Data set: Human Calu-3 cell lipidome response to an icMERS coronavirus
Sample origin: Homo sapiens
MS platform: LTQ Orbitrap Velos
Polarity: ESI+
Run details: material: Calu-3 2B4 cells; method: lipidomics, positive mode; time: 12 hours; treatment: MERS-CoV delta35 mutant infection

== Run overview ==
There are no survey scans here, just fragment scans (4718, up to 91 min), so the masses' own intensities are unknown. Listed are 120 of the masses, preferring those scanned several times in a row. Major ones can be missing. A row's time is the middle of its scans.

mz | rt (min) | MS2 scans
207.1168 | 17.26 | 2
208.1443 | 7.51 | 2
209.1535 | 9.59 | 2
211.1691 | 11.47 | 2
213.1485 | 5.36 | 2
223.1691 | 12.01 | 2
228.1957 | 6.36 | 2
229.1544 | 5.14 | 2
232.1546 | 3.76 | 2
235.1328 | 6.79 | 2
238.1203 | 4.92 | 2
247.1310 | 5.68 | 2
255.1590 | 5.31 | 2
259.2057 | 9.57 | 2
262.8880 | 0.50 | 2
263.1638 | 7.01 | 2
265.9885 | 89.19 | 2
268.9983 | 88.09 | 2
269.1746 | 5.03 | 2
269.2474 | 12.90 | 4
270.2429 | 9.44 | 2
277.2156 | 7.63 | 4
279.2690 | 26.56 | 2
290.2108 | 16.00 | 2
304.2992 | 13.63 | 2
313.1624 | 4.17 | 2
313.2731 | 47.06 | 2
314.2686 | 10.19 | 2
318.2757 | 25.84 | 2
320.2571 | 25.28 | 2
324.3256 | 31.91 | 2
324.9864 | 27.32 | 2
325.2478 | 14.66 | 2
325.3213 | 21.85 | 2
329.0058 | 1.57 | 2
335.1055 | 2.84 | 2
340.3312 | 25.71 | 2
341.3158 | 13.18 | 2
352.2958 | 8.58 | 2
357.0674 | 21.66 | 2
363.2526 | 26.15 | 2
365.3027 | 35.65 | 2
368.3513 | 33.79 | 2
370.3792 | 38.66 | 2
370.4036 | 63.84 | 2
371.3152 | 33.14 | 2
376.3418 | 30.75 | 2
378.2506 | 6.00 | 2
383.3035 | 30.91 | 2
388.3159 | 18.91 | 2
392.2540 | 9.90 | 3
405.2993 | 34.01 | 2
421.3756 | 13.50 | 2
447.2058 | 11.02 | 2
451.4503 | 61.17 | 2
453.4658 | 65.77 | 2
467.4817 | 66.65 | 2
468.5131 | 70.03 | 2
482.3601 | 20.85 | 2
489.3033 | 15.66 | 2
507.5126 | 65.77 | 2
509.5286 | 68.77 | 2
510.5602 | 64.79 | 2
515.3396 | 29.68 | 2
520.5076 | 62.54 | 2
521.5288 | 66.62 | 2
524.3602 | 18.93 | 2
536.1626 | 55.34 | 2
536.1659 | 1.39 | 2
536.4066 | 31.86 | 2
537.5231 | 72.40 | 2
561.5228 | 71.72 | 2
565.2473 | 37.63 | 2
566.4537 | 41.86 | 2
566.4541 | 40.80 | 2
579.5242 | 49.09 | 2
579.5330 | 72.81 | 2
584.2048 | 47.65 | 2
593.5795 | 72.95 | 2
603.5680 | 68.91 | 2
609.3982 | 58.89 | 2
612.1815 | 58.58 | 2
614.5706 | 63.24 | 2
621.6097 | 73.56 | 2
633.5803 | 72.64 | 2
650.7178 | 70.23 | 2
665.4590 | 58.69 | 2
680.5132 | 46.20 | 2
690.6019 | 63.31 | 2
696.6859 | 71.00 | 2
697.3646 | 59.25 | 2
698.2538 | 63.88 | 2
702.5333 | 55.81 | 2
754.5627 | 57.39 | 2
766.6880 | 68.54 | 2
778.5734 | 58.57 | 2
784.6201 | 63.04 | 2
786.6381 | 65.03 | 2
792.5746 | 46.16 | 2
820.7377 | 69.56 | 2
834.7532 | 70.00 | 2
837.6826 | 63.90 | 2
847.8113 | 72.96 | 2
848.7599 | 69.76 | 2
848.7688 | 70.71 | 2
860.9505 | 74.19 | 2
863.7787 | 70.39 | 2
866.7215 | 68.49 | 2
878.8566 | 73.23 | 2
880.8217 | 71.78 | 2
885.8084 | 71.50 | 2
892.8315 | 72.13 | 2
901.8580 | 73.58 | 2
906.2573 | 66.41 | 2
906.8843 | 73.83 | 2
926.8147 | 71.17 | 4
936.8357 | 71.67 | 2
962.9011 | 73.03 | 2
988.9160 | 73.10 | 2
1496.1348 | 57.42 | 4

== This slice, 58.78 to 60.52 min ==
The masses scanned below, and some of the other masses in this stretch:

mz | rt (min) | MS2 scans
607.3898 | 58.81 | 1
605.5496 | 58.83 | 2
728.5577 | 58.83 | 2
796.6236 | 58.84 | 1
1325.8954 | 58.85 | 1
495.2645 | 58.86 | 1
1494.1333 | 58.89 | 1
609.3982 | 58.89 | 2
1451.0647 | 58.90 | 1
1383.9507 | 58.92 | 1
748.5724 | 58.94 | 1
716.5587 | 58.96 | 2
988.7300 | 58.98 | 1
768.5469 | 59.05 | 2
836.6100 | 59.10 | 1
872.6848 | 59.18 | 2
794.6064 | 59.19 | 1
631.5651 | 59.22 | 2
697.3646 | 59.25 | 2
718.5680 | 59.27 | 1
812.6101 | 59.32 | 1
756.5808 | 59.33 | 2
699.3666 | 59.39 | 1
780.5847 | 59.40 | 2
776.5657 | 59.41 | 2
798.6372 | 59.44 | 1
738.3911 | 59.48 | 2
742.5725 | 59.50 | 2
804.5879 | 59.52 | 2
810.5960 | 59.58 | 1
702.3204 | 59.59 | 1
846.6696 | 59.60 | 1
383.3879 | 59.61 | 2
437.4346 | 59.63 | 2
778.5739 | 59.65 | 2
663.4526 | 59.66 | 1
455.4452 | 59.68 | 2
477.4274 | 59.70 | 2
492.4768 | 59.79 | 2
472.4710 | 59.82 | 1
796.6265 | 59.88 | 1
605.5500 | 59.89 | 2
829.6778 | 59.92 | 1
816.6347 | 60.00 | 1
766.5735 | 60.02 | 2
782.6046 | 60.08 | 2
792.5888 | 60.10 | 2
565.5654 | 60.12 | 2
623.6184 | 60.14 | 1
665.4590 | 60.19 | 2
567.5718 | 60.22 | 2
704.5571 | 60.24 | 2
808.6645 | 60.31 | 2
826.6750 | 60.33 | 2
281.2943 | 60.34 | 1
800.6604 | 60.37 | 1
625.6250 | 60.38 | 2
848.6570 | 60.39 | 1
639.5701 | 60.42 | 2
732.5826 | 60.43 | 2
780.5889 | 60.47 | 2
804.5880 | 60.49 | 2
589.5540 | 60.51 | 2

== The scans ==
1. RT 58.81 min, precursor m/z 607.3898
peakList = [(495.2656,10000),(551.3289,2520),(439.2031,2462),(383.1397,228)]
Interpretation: Ion C38H56O4P+, likely [M+H]+ of C38H55O4P; structure open. Confidence 0.88. Likely class: Organic phosphoric acids and derivatives.
Peaks: m/z 551.3289 C34H48O4P+ loss of C4H8 | m/z 495.2656 C30H40O4P+ loss of C8H16 | m/z 439.2031 C26H32O4P+ loss of C12H24
Possible structures for C38H55O4P [M+H]+ (probability): CC(C)(C)c1ccc(OP(=O)(Oc2ccc(C(C)(C)C)cc2C(C)(C)C)Oc2ccc(C(C)(C)C)cc2C(C)(C)C)cc1 (in silico): 16% | (2-tert-butylphenyl) bis(2,4-ditert-butylphenyl) phosphate, CC(C)(C)c1ccc(OP(=O)(Oc2ccccc2C(C)(C)C)Oc2ccc(C(C)(C)C)cc2C(C)(C)C)c(C(C)(C)C)c1: 4% | none of these: 80%

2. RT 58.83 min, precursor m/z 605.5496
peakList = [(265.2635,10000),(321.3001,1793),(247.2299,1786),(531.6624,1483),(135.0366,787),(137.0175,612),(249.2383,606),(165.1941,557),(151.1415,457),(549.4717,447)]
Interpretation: Composition C39H73O4+; not identified further. A better scan would help confirm this.

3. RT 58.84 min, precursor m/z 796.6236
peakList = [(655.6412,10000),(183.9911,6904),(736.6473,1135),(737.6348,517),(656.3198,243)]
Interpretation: Tentative composition C46H87NO7P+. A better scan would help confirm this. Confidence 0.63.
Peaks: m/z 655.6412 C45H83O2+ loss of CH4NO5P | m/z 183.9911 C7H5O4P+•

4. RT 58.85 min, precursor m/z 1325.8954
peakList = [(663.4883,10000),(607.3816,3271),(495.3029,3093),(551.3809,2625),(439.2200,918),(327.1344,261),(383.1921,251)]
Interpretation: Tentative composition C84H127O8P2+. This ion alone may not settle the call. Some main peaks are unassigned, so the spectrum may be mixed.

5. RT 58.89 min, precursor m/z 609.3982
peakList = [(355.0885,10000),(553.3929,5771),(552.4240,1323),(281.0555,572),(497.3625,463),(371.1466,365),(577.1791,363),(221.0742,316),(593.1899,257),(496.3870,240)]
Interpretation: Tentative composition C38H56O4P+. What was isolated is the M+2 isotope of that ion.

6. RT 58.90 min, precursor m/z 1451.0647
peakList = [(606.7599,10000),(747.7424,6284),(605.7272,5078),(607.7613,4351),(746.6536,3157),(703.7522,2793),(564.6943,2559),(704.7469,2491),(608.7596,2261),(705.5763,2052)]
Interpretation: Tentative composition C79H154NO17P2+. A better scan would help confirm this. Some main peaks are unassigned, so the spectrum may be mixed.

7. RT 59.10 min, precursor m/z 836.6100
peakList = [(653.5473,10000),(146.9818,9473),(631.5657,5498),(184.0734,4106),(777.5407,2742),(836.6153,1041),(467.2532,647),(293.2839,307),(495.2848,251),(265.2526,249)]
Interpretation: A weak lead: PC 38:2, C46H88NO8P, [M+Na]+. A better scan would help confirm this. Confidence 0.54.
Peaks: m/z 836.6153 precursor | m/z 777.5407 C43H79NaO8P+ loss of C3H9N | m/z 467.2532 C23H41NaO6P+ | m/z 146.9818 C2H5NaO4P+

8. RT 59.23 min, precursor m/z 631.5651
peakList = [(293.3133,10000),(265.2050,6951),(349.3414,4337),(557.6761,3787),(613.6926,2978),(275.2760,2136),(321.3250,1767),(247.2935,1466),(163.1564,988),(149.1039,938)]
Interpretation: Composition C41H75O4+; not identified further. A better scan would help confirm this. Some main peaks are unassigned, so the spectrum may be mixed.

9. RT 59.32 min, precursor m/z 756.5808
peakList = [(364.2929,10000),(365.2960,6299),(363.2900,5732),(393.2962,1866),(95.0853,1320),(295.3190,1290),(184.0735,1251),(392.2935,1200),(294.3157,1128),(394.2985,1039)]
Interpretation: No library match. Formula: undetermined. By mass alone: 95.0853 C7H11+.

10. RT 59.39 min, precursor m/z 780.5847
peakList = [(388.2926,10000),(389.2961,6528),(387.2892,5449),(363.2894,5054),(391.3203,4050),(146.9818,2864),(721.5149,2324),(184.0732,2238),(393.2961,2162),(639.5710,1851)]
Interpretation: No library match. Formula: undetermined.

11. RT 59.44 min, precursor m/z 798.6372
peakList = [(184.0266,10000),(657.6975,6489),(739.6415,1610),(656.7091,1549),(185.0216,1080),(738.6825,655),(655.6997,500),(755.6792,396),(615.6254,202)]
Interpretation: Tentative composition C46H89NO7P+. A better scan would help confirm this.

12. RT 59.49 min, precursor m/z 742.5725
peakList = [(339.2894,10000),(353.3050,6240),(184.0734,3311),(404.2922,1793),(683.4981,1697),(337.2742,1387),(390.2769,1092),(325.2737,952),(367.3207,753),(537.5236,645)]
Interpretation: Tentative composition C42H81NO7P+.
Peaks: m/z 683.4981 C39H72O7P+ loss of C3H9N | m/z 537.5236 C35H69O3+ | m/z 404.2922 C21H43NO4P+ | m/z 390.2769 C20H41NO4P+ | m/z 367.3207 C23H43O3+ | m/z 353.3050 C22H41O3+ | m/z 339.2894 C21H39O3+ | m/z 337.2742 C21H37O3+ | m/z 325.2737 C20H37O3+ | m/z 184.0734 C5H15NO4P+

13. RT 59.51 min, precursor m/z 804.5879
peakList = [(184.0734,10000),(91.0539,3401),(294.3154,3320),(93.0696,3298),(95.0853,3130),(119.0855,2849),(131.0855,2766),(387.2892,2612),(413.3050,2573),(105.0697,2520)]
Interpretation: Composition C47H83NO7P+; not identified further. Confidence 0.94. Likely class: Glycerophospholipids. A better scan would help confirm this.
Peaks: m/z 413.3050 C27H41O3+ | m/z 387.2892 C25H39O3+ | m/z 294.3154 C20H40N+ | m/z 184.0734 C5H15NO4P+ | m/z 131.0855 C10H11+ | m/z 119.0855 C9H11+ | m/z 105.0697 C8H9+ | m/z 95.0853 C7H11+ | m/z 93.0696 C7H9+ | m/z 91.0539 C7H7+

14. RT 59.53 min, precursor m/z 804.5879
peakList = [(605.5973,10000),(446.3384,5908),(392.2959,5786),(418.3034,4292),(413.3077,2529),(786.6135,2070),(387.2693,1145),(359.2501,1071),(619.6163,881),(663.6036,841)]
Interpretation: Tentative composition C47H83NO7P+. Confidence 0.71.
Peaks: m/z 619.6163 C45H79+ loss of C2H4NO7P | m/z 446.3384 C24H49NO4P+ | m/z 413.3077 C30H39N+• | m/z 392.2959 C27H38NO+ | m/z 387.2693 C28H35O+

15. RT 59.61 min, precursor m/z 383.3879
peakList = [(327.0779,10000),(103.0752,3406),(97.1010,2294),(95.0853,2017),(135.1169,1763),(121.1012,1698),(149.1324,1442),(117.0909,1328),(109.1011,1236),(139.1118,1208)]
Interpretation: Ion C25H51O2+, likely [M+H]+ of C25H50O2; structure open. Confidence 0.87. Likely class: Fatty Acyls.
Peaks: m/z 149.1324 C11H17+ | m/z 139.1118 C9H15O+ | m/z 135.1169 C10H15+ | m/z 121.1012 C9H13+ | m/z 117.0909 C6H13O2+ | m/z 109.1011 C8H13+ | m/z 103.0752 C5H11O2+ | m/z 97.1010 C7H13+ | m/z 95.0853 C7H11+
Possible structures for C25H50O2 [M+H]+ (probability): Methyl tetracosanoate, CCCCCCCCCCCCCCCCCCCCCCCC(=O)OC: 38% | none of these: 62%

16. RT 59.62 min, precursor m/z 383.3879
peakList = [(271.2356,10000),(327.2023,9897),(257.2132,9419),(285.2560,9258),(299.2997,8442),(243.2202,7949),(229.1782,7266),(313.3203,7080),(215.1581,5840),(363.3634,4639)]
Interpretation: Tentative composition C25H51O2+. Some main peaks are unassigned, so the spectrum may be mixed.

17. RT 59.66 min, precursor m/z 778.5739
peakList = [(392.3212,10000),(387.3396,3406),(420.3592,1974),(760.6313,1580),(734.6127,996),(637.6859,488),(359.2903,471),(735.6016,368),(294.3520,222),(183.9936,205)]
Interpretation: A weak lead: PE 40:4, C45H82NO8P, [M+H-H2O]+. A better scan would help confirm this. Confidence 0.65.
Peaks: m/z 420.3592 C23H51NO3P+

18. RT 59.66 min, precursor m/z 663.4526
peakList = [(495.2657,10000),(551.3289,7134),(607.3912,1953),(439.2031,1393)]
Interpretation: [M+H]+ of C42H63O4P; probably Tris(2,4-di-tert-butylphenyl)phosphate, CC(C)(C)c1ccc(OP(=O)(Oc2ccc(C(C)(C)C)cc2C(C)(C)C)Oc2ccc(C(C)(C)C)cc2C(C)(C)C)c(C(C)(C)C)c1 or a near isomer. Confidence 0.75. Likely class: Organic phosphoric acids and derivatives.
Peaks: m/z 607.3912 C38H56O4P+ loss of C4H8 | m/z 551.3289 C34H48O4P+ loss of C8H16 | m/z 495.2657 C30H40O4P+ loss of C12H24 | m/z 439.2031 C26H32O4P+
Possible structures for C42H63O4P [M+H]+ (probability): Tris(2,4-di-tert-butylphenyl)phosphate, CC(C)(C)c1ccc(OP(=O)(Oc2ccc(C(C)(C)C)cc2C(C)(C)C)Oc2ccc(C(C)(C)C)cc2C(C)(C)C)c(C(C)(C)C)c1: 40% | tris(3,5-ditert-butylphenyl) phosphate, CC(C)(C)c1cc(OP(=O)(Oc2cc(C(C)(C)C)cc(C(C)(C)C)c2)Oc2cc(C(C)(C)C)cc(C(C)(C)C)c2)cc(C(C)(C)C)c1: 4% | none of these: 56%

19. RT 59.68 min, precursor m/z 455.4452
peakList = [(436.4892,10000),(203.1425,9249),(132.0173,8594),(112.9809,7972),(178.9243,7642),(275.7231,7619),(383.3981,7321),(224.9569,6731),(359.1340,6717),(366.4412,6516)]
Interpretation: Tentative composition C29H59O3+. A better scan would help confirm this.

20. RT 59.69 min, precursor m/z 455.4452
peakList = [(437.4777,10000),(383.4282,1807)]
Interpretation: Tentative composition C29H59O3+. A better scan would help confirm this. Some main peaks are unassigned, so the spectrum may be mixed.

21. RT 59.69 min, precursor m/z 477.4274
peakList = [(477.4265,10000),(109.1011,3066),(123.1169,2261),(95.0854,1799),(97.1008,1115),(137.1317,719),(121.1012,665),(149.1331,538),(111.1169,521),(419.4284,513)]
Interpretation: Tentative composition C29H58NaO3+. This ion alone may not settle the call. Confidence 0.61.
Peaks: m/z 477.4265 precursor | m/z 149.1331 C11H17+ | m/z 137.1317 C10H17+ | m/z 123.1169 C9H15+ | m/z 121.1012 C9H13+ | m/z 111.1169 C8H15+ | m/z 109.1011 C8H13+ | m/z 97.1008 C7H13+ | m/z 95.0854 C7H11+

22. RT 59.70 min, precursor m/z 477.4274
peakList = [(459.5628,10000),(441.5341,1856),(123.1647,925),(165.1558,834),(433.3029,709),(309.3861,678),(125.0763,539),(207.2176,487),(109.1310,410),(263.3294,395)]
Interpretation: Tentative composition C29H58NaO3+. This ion alone may not settle the call.

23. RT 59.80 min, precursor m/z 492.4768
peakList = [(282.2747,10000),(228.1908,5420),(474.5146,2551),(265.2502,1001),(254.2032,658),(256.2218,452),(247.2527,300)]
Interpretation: Tentative composition C32H62NO2+. Some main peaks are unassigned, so the spectrum may be mixed.

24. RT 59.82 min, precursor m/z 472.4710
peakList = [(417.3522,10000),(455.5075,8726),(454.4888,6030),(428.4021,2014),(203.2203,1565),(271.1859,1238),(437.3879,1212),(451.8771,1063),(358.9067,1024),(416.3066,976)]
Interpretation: Tentative composition C29H62NO3+. A better scan would help confirm this. Some main peaks are unassigned, so the spectrum may be mixed.

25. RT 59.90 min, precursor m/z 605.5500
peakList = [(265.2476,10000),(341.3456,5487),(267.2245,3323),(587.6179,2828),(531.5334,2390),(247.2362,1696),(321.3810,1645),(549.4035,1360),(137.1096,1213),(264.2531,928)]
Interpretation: Tentative composition C39H73O4+.

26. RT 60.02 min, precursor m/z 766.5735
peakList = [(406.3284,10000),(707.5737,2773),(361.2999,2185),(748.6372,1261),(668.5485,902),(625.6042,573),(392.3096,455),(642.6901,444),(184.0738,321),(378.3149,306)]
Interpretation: Tentative composition C44H81NO7P+.

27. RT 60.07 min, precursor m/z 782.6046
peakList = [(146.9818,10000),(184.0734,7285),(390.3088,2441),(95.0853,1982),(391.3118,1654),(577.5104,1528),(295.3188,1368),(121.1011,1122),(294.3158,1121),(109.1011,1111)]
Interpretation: Tentative composition C45H85NO7P+. A better scan would help confirm this. Confidence 0.70.
Peaks: m/z 294.3158 C20H40N+ | m/z 184.0734 C5H15NO4P+ | m/z 121.1011 C9H13+ | m/z 109.1011 C8H13+ | m/z 95.0853 C7H11+

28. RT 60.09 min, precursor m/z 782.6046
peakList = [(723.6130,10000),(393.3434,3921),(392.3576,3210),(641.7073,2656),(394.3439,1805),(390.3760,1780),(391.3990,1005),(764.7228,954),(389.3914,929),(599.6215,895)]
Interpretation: Tentative composition C45H85NO7P+. A better scan would help confirm this.

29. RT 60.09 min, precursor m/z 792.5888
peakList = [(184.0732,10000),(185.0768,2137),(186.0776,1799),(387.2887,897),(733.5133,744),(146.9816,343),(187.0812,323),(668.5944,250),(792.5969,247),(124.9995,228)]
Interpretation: Ion C46H83NO7P+, likely [M+H]+ of C46H82NO7P; structure open. Confidence 0.82. Likely class: Glycerophospholipids. A better scan would help confirm this.
Peaks: m/z 792.5969 precursor | m/z 387.2887 C25H39O3+ | m/z 184.0732 C5H15NO4P+

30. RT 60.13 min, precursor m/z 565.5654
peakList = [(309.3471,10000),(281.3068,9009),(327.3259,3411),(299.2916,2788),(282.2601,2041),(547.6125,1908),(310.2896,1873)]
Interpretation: Composition C36H73N2O2+; not identified further. A better scan would help confirm this.

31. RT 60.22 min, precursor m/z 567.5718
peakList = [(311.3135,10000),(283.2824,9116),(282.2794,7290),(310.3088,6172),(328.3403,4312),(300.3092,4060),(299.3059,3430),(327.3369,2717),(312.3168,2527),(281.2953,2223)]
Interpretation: Composition C36H73N2O2+; not identified further. What was isolated is the M+2 isotope of that ion.

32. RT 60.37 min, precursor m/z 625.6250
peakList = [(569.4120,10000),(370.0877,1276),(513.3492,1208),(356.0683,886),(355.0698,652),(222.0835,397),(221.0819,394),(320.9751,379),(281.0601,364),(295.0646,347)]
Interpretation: Likely inorganic or metal-containing ion. A better scan would help confirm this. Confidence 0.78.

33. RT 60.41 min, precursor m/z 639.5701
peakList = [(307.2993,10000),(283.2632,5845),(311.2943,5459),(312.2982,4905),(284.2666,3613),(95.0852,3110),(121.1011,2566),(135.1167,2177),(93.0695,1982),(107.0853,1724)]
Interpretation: Tentative composition C43H75O3+.
Peaks: m/z 311.2943 C20H39O2+ | m/z 307.2993 C21H39O+ | m/z 283.2632 C18H35O2+ | m/z 135.1167 C10H15+ | m/z 121.1011 C9H13+ | m/z 107.0853 C8H11+ | m/z 95.0852 C7H11+ | m/z 93.0695 C7H9+

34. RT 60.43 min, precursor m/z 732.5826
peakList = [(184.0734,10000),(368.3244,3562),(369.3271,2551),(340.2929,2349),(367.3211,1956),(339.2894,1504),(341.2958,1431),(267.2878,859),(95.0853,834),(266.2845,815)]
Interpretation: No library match. Formula: undetermined. By mass alone: 95.0853 C7H11+.

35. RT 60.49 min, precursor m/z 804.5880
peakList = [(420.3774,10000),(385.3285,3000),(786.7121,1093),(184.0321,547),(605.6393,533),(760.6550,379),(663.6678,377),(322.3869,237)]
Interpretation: Composition C47H83NO7P+; not identified further. A better scan would help confirm this.

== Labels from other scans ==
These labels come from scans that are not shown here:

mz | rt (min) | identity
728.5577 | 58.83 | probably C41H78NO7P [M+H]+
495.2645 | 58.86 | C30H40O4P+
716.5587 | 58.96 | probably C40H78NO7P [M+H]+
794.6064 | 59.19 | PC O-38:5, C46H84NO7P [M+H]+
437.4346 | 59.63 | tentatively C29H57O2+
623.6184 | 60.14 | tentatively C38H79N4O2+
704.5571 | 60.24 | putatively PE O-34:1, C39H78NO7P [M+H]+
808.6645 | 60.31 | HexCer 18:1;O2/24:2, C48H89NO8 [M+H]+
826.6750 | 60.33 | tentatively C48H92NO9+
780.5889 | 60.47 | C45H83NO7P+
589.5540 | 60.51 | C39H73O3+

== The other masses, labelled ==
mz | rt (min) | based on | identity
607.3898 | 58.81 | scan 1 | probably C38H55O4P [M+H]+
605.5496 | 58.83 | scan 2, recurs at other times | probably C39H73O4+ (perhaps background, or a peak's tail)
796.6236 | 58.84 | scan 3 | tentatively C46H87NO7P+
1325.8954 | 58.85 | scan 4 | tentatively C84H127O8P2+ (the spectrum may be mixed)
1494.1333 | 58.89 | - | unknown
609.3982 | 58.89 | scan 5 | perhaps an isotope peak of C38H56O4P+
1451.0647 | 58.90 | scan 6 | tentatively C79H154NO17P2+ (the spectrum may be mixed)
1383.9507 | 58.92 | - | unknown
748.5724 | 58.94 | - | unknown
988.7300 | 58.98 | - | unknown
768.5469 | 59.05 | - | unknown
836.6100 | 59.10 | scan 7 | tentatively PC 38:2, C46H88NO8P [M+Na]+
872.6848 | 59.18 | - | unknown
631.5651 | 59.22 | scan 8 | probably C41H75O4+ (the spectrum may be mixed)
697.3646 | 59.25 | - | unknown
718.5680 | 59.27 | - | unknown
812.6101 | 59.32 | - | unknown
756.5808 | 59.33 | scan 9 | unknown
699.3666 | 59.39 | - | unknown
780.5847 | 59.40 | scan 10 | unknown
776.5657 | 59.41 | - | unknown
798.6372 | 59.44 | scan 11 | tentatively C46H89NO7P+
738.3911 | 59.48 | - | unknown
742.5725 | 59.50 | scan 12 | tentatively C42H81NO7P+
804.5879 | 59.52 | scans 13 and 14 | probably C47H83NO7P+
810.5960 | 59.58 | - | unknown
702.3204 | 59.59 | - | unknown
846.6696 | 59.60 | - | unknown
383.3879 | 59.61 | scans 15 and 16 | probably C25H50O2 [M+H]+
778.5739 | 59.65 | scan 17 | tentatively PE 40:4, C45H82NO8P [M+H-H2O]+
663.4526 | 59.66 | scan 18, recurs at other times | likely Tris(2,4-di-tert-butylphenyl)phosphate or an isomer, C42H63O4P [M+H]+, usually a lab contaminant (perhaps background, or a peak's tail)
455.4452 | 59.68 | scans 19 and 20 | tentatively C29H59O3+
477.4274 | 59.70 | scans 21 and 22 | tentatively C29H58NaO3+
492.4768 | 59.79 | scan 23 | tentatively C32H62NO2+ (the spectrum may be mixed)
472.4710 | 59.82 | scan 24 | tentatively C29H62NO3+ (the spectrum may be mixed)
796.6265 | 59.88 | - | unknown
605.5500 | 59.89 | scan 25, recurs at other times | tentatively C39H73O4+ (perhaps background, or a peak's tail)
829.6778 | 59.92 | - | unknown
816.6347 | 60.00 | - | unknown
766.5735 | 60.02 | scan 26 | tentatively C44H81NO7P+
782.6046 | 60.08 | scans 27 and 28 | tentatively C45H85NO7P+
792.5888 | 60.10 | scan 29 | probably C46H82NO7P [M+H]+
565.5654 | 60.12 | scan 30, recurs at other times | probably C36H73N2O2+ (perhaps background, or a peak's tail)
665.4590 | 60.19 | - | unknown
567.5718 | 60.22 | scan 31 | perhaps an isotope peak of C36H73N2O2+
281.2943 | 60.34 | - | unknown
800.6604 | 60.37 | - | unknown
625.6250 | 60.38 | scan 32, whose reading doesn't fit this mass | unknown
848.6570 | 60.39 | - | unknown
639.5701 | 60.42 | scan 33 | tentatively C43H75O3+
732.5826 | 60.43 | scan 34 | unknown
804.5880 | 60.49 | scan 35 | probably C47H83NO7P+